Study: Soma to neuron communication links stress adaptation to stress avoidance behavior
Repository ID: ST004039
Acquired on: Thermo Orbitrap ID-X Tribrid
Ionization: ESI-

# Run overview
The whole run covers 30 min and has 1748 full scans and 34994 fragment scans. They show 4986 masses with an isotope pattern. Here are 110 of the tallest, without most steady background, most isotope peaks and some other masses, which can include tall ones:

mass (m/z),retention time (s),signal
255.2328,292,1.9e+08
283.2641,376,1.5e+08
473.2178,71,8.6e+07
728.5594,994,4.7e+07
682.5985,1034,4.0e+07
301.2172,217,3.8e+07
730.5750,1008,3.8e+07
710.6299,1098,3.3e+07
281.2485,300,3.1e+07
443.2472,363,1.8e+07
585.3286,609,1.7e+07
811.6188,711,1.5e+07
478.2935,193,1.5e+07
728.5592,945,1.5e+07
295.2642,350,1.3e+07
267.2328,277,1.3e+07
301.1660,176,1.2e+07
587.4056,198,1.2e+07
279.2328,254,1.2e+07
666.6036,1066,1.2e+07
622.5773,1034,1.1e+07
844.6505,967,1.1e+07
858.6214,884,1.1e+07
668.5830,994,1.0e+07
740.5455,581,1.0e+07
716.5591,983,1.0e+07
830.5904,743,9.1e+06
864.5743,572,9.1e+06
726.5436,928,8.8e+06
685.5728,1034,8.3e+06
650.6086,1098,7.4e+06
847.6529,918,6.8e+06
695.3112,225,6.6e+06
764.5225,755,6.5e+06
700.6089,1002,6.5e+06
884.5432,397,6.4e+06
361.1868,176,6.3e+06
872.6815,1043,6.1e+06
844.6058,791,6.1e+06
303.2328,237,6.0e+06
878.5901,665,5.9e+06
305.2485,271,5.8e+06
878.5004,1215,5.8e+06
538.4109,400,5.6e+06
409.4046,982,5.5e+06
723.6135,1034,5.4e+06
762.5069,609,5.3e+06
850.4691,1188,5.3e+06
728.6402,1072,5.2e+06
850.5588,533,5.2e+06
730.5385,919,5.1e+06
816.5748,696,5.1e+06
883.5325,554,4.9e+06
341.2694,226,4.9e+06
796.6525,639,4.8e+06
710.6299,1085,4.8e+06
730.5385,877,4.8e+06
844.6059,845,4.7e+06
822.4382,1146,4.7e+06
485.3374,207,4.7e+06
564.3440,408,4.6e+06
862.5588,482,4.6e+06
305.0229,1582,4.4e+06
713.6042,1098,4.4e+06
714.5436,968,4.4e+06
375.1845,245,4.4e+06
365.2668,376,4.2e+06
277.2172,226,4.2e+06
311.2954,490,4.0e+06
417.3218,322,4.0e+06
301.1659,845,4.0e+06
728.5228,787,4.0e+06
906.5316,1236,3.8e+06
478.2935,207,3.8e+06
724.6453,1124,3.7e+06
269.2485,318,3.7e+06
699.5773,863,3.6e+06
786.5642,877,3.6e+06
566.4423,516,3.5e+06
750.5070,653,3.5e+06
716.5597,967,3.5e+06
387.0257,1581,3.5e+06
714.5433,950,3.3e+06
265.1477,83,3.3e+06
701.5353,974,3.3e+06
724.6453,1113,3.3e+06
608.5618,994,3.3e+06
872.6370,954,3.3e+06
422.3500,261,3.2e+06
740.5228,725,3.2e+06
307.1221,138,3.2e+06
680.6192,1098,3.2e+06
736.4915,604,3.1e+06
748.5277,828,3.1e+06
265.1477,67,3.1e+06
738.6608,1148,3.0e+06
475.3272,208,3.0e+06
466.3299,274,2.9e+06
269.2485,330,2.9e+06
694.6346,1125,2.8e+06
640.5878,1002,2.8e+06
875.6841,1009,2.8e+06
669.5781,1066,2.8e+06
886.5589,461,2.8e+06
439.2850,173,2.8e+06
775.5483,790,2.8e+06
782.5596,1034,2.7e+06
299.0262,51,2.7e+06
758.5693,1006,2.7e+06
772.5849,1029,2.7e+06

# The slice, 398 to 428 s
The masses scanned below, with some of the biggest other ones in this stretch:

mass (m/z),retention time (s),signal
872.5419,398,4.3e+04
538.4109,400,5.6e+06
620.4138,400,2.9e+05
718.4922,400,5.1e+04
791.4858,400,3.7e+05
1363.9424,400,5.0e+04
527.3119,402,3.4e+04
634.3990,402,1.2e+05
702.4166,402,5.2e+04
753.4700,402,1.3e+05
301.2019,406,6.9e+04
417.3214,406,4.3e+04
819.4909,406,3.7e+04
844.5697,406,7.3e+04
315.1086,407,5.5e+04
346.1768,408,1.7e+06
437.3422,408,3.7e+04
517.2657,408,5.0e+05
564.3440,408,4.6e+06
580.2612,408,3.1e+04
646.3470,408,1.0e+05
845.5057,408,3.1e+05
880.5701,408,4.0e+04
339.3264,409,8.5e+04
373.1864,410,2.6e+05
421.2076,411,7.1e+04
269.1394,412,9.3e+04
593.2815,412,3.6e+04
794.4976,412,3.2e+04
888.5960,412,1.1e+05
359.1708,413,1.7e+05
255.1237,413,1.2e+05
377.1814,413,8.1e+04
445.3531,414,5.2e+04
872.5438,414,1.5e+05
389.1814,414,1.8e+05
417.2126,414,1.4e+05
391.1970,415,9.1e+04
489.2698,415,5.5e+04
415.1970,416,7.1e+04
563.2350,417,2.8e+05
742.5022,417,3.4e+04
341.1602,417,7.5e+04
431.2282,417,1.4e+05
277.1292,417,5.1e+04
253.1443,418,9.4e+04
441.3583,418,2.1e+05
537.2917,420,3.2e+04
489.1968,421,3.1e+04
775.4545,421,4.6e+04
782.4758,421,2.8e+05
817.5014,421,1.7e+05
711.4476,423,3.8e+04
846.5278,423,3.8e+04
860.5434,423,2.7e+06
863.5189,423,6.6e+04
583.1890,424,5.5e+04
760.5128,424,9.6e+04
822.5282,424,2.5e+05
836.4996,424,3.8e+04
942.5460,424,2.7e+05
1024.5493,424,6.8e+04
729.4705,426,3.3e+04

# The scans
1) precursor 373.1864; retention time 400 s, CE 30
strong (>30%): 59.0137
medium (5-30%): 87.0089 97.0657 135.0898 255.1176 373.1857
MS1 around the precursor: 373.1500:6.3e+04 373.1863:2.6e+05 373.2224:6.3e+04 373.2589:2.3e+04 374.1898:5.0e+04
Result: Ion formula C18H29O8-; adduct and structure open.
Assigned peaks:
  59.0137 C2H3O2-
  87.0089 C3H3O3-
  97.0657 C6H9O-
  373.1857 C18H29O8- (precursor)

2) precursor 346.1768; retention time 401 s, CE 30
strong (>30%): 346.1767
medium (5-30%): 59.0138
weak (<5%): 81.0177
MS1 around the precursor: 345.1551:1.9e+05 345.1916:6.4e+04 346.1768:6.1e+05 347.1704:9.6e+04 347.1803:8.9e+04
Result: Ion formula C18H24N3O4-; adduct and structure open. This scan alone may not settle the call.
Assigned peaks:
  59.0138 C2H3O2-
  346.1767 C18H24N3O4- (precursor)

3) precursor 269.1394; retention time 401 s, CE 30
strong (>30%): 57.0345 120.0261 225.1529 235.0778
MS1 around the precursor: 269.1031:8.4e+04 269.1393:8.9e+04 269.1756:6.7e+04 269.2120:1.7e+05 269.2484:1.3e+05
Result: Best ion formula, uncertain: C14H21O5-. This scan alone may not settle the call. The spectrum may be mixed.

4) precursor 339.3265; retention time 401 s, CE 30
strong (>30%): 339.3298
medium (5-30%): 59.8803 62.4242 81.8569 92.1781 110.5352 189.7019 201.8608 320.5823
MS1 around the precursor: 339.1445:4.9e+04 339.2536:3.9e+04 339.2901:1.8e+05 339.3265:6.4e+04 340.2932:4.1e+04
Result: Best ion formula, uncertain: C22H43O2-. This scan alone may not settle the call. The spectrum may be mixed.

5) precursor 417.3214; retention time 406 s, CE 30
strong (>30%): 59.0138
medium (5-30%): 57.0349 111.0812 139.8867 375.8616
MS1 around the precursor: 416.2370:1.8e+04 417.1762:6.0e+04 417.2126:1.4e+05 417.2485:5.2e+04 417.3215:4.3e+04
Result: Best ion formula, uncertain: C23H45O6-. The spectrum may be mixed.
Assigned peaks:
  57.0349 C3H5O-
  59.0138 C2H3O2-
  111.0812 C7H11O-

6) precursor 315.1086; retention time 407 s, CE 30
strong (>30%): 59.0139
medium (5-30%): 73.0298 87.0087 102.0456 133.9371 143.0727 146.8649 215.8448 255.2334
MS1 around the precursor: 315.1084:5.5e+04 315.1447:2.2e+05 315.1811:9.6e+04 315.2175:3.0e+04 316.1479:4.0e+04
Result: Best ion formula, uncertain: C14H19O8-. Another ion of the same compound would help confirm this. The spectrum may be mixed.
Assigned peaks:
  59.0139 C2H3O2-
  73.0298 C3H5O2-
  87.0087 C3H3O3-

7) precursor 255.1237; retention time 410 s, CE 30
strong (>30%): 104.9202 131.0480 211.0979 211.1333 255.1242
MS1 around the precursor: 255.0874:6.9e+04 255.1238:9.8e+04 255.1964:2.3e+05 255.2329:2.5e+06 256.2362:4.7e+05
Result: Best ion formula, uncertain: C13H19O5-. The spectrum may be mixed.
Assigned peaks:
  211.0979 C11H15O4- loss of C2H4O
  211.1333 C12H19O3- loss of CO2
  255.1242 C13H19O5- (precursor)

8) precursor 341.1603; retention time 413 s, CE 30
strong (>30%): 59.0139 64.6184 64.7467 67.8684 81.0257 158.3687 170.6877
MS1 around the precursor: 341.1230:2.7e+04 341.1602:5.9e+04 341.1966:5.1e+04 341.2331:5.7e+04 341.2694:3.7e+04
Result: Ion formula C17H25O7-; adduct and structure open. This scan alone may not settle the call. Much of the strong signal is not assigned to this ion. The spectrum may be mixed.

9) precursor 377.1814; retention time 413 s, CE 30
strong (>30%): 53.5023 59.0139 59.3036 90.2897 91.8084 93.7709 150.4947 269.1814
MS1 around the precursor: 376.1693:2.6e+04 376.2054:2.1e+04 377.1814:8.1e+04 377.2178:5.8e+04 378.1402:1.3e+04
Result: Ion formula C17H29O9-; adduct and structure open. This scan alone may not settle the call. Much of the strong signal is not assigned to this ion.

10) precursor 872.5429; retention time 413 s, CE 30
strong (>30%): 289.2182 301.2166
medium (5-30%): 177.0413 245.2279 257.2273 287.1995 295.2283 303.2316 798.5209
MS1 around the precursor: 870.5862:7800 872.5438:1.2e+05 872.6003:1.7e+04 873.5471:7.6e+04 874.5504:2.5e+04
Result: Likely the lipid PC 40:9 (C48H78NO8P, [M+HCOO]-).
Assigned peaks:
  177.0413 C6H9O6-
  245.2279 C18H29-
  257.2273 C19H29-
  289.2182 C19H29O2-
  295.2283 C18H31O3-
  301.2166 C20H29O2-
  798.5209 C47H75O8P-•

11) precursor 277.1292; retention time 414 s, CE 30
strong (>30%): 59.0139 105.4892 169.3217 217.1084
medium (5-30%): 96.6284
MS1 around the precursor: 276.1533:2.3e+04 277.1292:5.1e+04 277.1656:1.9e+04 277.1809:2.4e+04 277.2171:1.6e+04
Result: Ion formula C12H21O7-; adduct and structure open. The spectrum may be mixed.
Assigned peaks:
  59.0139 C2H3O2-
  217.1084 C10H17O5- loss of C2H4O2

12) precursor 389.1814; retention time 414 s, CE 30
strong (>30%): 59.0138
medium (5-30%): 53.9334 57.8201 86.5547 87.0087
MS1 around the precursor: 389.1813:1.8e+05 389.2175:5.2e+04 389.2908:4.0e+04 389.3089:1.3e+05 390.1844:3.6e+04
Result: Ion formula C18H29O9-; adduct and structure open. The spectrum may be mixed.
Assigned peaks:
  59.0138 C2H3O2-
  87.0087 C3H3O3-

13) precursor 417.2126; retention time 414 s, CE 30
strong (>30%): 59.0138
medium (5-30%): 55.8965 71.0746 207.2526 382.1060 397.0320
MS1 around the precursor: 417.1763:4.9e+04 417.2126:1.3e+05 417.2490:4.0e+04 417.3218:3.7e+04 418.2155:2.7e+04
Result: Ion formula C20H33O9-; adduct and structure open. This scan alone may not settle the call. The spectrum may be mixed.
Assigned peaks:
  59.0138 C2H3O2-

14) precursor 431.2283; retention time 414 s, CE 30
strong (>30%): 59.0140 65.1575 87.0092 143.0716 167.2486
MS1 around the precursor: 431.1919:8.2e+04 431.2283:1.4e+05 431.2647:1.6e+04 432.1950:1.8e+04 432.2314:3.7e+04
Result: Best ion formula, uncertain: C21H35O9-.
Assigned peaks:
  59.0140 C2H3O2-
  87.0092 C3H3O3-
  143.0716 C7H11O3-

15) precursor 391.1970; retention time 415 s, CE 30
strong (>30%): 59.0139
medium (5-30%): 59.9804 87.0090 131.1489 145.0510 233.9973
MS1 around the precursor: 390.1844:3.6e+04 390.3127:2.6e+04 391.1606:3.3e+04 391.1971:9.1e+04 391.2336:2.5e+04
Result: Best ion formula, uncertain: C18H31O9-. This scan alone may not settle the call.
Assigned peaks:
  59.0139 C2H3O2-
  87.0090 C3H3O3-
  145.0510 C6H9O4-

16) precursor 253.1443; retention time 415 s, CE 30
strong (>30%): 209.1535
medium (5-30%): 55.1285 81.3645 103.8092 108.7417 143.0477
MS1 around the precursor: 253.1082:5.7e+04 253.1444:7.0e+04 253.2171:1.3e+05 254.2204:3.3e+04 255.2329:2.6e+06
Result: Ion formula C14H21O4-; adduct and structure open. This scan alone may not settle the call. The spectrum may be mixed.

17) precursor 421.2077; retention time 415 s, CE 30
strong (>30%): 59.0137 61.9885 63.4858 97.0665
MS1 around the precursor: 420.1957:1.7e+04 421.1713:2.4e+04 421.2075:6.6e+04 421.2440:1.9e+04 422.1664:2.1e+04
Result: Ion formula C19H33O10-; adduct and structure open. This scan alone may not settle the call. The spectrum may be mixed.
Assigned peaks:
  59.0137 C2H3O2-
  97.0665 C6H9O-

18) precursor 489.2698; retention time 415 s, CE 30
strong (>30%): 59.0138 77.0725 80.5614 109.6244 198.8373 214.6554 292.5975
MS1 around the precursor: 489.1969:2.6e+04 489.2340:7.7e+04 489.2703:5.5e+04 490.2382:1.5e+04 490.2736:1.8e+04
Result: Best ion formula, uncertain: C24H41O10-. Another ion of the same compound would help confirm this. Much of the strong signal is not assigned to this ion. The spectrum may be mixed.

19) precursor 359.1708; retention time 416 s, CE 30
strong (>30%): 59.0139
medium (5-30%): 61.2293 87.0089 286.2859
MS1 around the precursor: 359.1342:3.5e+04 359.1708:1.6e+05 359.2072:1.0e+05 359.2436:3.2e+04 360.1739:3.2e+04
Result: Ion formula C17H27O8-; adduct and structure open. The spectrum may be mixed.
Assigned peaks:
  59.0139 C2H3O2-
  87.0089 C3H3O3-

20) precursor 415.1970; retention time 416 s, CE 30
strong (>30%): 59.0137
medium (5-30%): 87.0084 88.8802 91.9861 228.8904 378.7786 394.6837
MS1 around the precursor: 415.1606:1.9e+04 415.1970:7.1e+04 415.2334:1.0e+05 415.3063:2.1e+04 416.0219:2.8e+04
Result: Best ion formula, uncertain: C20H31O9-. The spectrum may be mixed.
Assigned peaks:
  59.0137 C2H3O2-
  87.0084 C3H3O3-

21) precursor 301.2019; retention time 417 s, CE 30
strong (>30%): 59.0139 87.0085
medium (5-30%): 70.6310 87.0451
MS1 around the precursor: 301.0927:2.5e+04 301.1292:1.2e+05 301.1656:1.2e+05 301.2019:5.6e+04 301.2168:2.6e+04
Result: Ion formula C16H29O5-; adduct and structure open. The spectrum may be mixed.
Assigned peaks:
  59.0139 C2H3O2-
  87.0085 C3H3O3-
  87.0451 C4H7O2-

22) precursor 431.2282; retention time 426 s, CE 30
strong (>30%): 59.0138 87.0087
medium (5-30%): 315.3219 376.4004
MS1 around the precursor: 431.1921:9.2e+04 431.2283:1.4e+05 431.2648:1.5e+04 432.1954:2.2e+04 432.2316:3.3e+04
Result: Best ion formula, uncertain: C21H35O9-.
Assigned peaks:
  59.0138 C2H3O2-
  87.0087 C3H3O3-

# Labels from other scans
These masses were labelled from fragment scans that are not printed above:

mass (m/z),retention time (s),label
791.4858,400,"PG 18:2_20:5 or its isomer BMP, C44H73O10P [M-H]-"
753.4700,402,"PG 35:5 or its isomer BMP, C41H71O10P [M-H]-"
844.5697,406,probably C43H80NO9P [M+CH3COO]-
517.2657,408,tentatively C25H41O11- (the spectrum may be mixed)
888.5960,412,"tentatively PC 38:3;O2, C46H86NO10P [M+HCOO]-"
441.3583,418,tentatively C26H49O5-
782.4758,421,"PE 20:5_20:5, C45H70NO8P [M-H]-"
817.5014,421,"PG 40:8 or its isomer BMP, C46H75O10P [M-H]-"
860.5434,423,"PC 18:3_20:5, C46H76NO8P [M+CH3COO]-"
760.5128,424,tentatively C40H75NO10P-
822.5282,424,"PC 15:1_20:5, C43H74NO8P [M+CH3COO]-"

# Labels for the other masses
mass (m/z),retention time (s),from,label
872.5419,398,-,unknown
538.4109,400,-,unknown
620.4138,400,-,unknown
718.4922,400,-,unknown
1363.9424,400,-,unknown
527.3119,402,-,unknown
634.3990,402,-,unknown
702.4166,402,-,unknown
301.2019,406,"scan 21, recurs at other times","C16H29O5- (the spectrum may be mixed) (perhaps background, or a peak's tail)"
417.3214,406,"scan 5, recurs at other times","tentatively C23H45O6- (the spectrum may be mixed) (perhaps background, or a peak's tail)"
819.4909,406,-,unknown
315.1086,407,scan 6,tentatively C14H19O8- (the spectrum may be mixed)
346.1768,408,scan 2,probably C18H24N3O4-
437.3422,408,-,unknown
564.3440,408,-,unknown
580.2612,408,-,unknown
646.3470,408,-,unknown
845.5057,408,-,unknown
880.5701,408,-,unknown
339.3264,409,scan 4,tentatively C22H43O2- (the spectrum may be mixed)
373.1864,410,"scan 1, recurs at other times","C18H29O8- (perhaps background, or a peak's tail)"
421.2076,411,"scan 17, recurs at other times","probably C19H33O10- (the spectrum may be mixed) (perhaps background, or a peak's tail)"
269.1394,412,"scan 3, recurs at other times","tentatively C14H21O5- (the spectrum may be mixed) (perhaps background, or a peak's tail)"
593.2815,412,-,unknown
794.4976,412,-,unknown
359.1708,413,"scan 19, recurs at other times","C17H27O8- (the spectrum may be mixed) (perhaps background, or a peak's tail)"
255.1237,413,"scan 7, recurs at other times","tentatively C13H19O5- (the spectrum may be mixed) (perhaps background, or a peak's tail)"
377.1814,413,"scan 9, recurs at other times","probably C17H29O9- (the spectrum may be mixed) (perhaps background, or a peak's tail)"
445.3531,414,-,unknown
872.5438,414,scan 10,"likely PC 40:9, C48H78NO8P [M+HCOO]-"
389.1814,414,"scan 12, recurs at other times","C18H29O9- (the spectrum may be mixed) (perhaps background, or a peak's tail)"
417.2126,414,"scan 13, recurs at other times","probably C20H33O9- (the spectrum may be mixed) (perhaps background, or a peak's tail)"
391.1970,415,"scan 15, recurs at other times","tentatively C18H31O9- (perhaps background, or a peak's tail)"
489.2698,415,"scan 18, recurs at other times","tentatively C24H41O10- (the spectrum may be mixed) (perhaps background, or a peak's tail)"
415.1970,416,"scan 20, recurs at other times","tentatively C20H31O9- (the spectrum may be mixed) (perhaps background, or a peak's tail)"
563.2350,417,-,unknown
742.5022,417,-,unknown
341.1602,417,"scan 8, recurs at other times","probably C17H25O7- (the spectrum may be mixed) (perhaps background, or a peak's tail)"
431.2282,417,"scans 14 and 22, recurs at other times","tentatively C21H35O9- (perhaps background, or a peak's tail)"
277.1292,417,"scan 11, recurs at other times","C12H21O7- (the spectrum may be mixed) (perhaps background, or a peak's tail)"
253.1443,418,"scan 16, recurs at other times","probably C14H21O4- (the spectrum may be mixed) (perhaps background, or a peak's tail)"
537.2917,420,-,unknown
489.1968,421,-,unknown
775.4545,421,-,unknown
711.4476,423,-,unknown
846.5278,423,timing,probably [M+HCOO]- of the molecule that gives 860.5434 (PC 18:3_20:5)
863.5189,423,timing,probably [M+NO3]- of the molecule that gives 860.5434 (PC 18:3_20:5)
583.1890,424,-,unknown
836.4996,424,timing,probably [M+Cl]- of the molecule that gives 860.5434 (PC 18:3_20:5)
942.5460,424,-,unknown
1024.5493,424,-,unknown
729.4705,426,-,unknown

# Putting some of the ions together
- At 423 s, 4 masses probably come from one molecule, PC 18:3_20:5 (C46H76NO8P): 860.5434 [M+CH3COO]-, 846.5278 [M+HCOO]-, 836.4996 [M+Cl]- and 863.5189 [M+NO3]-.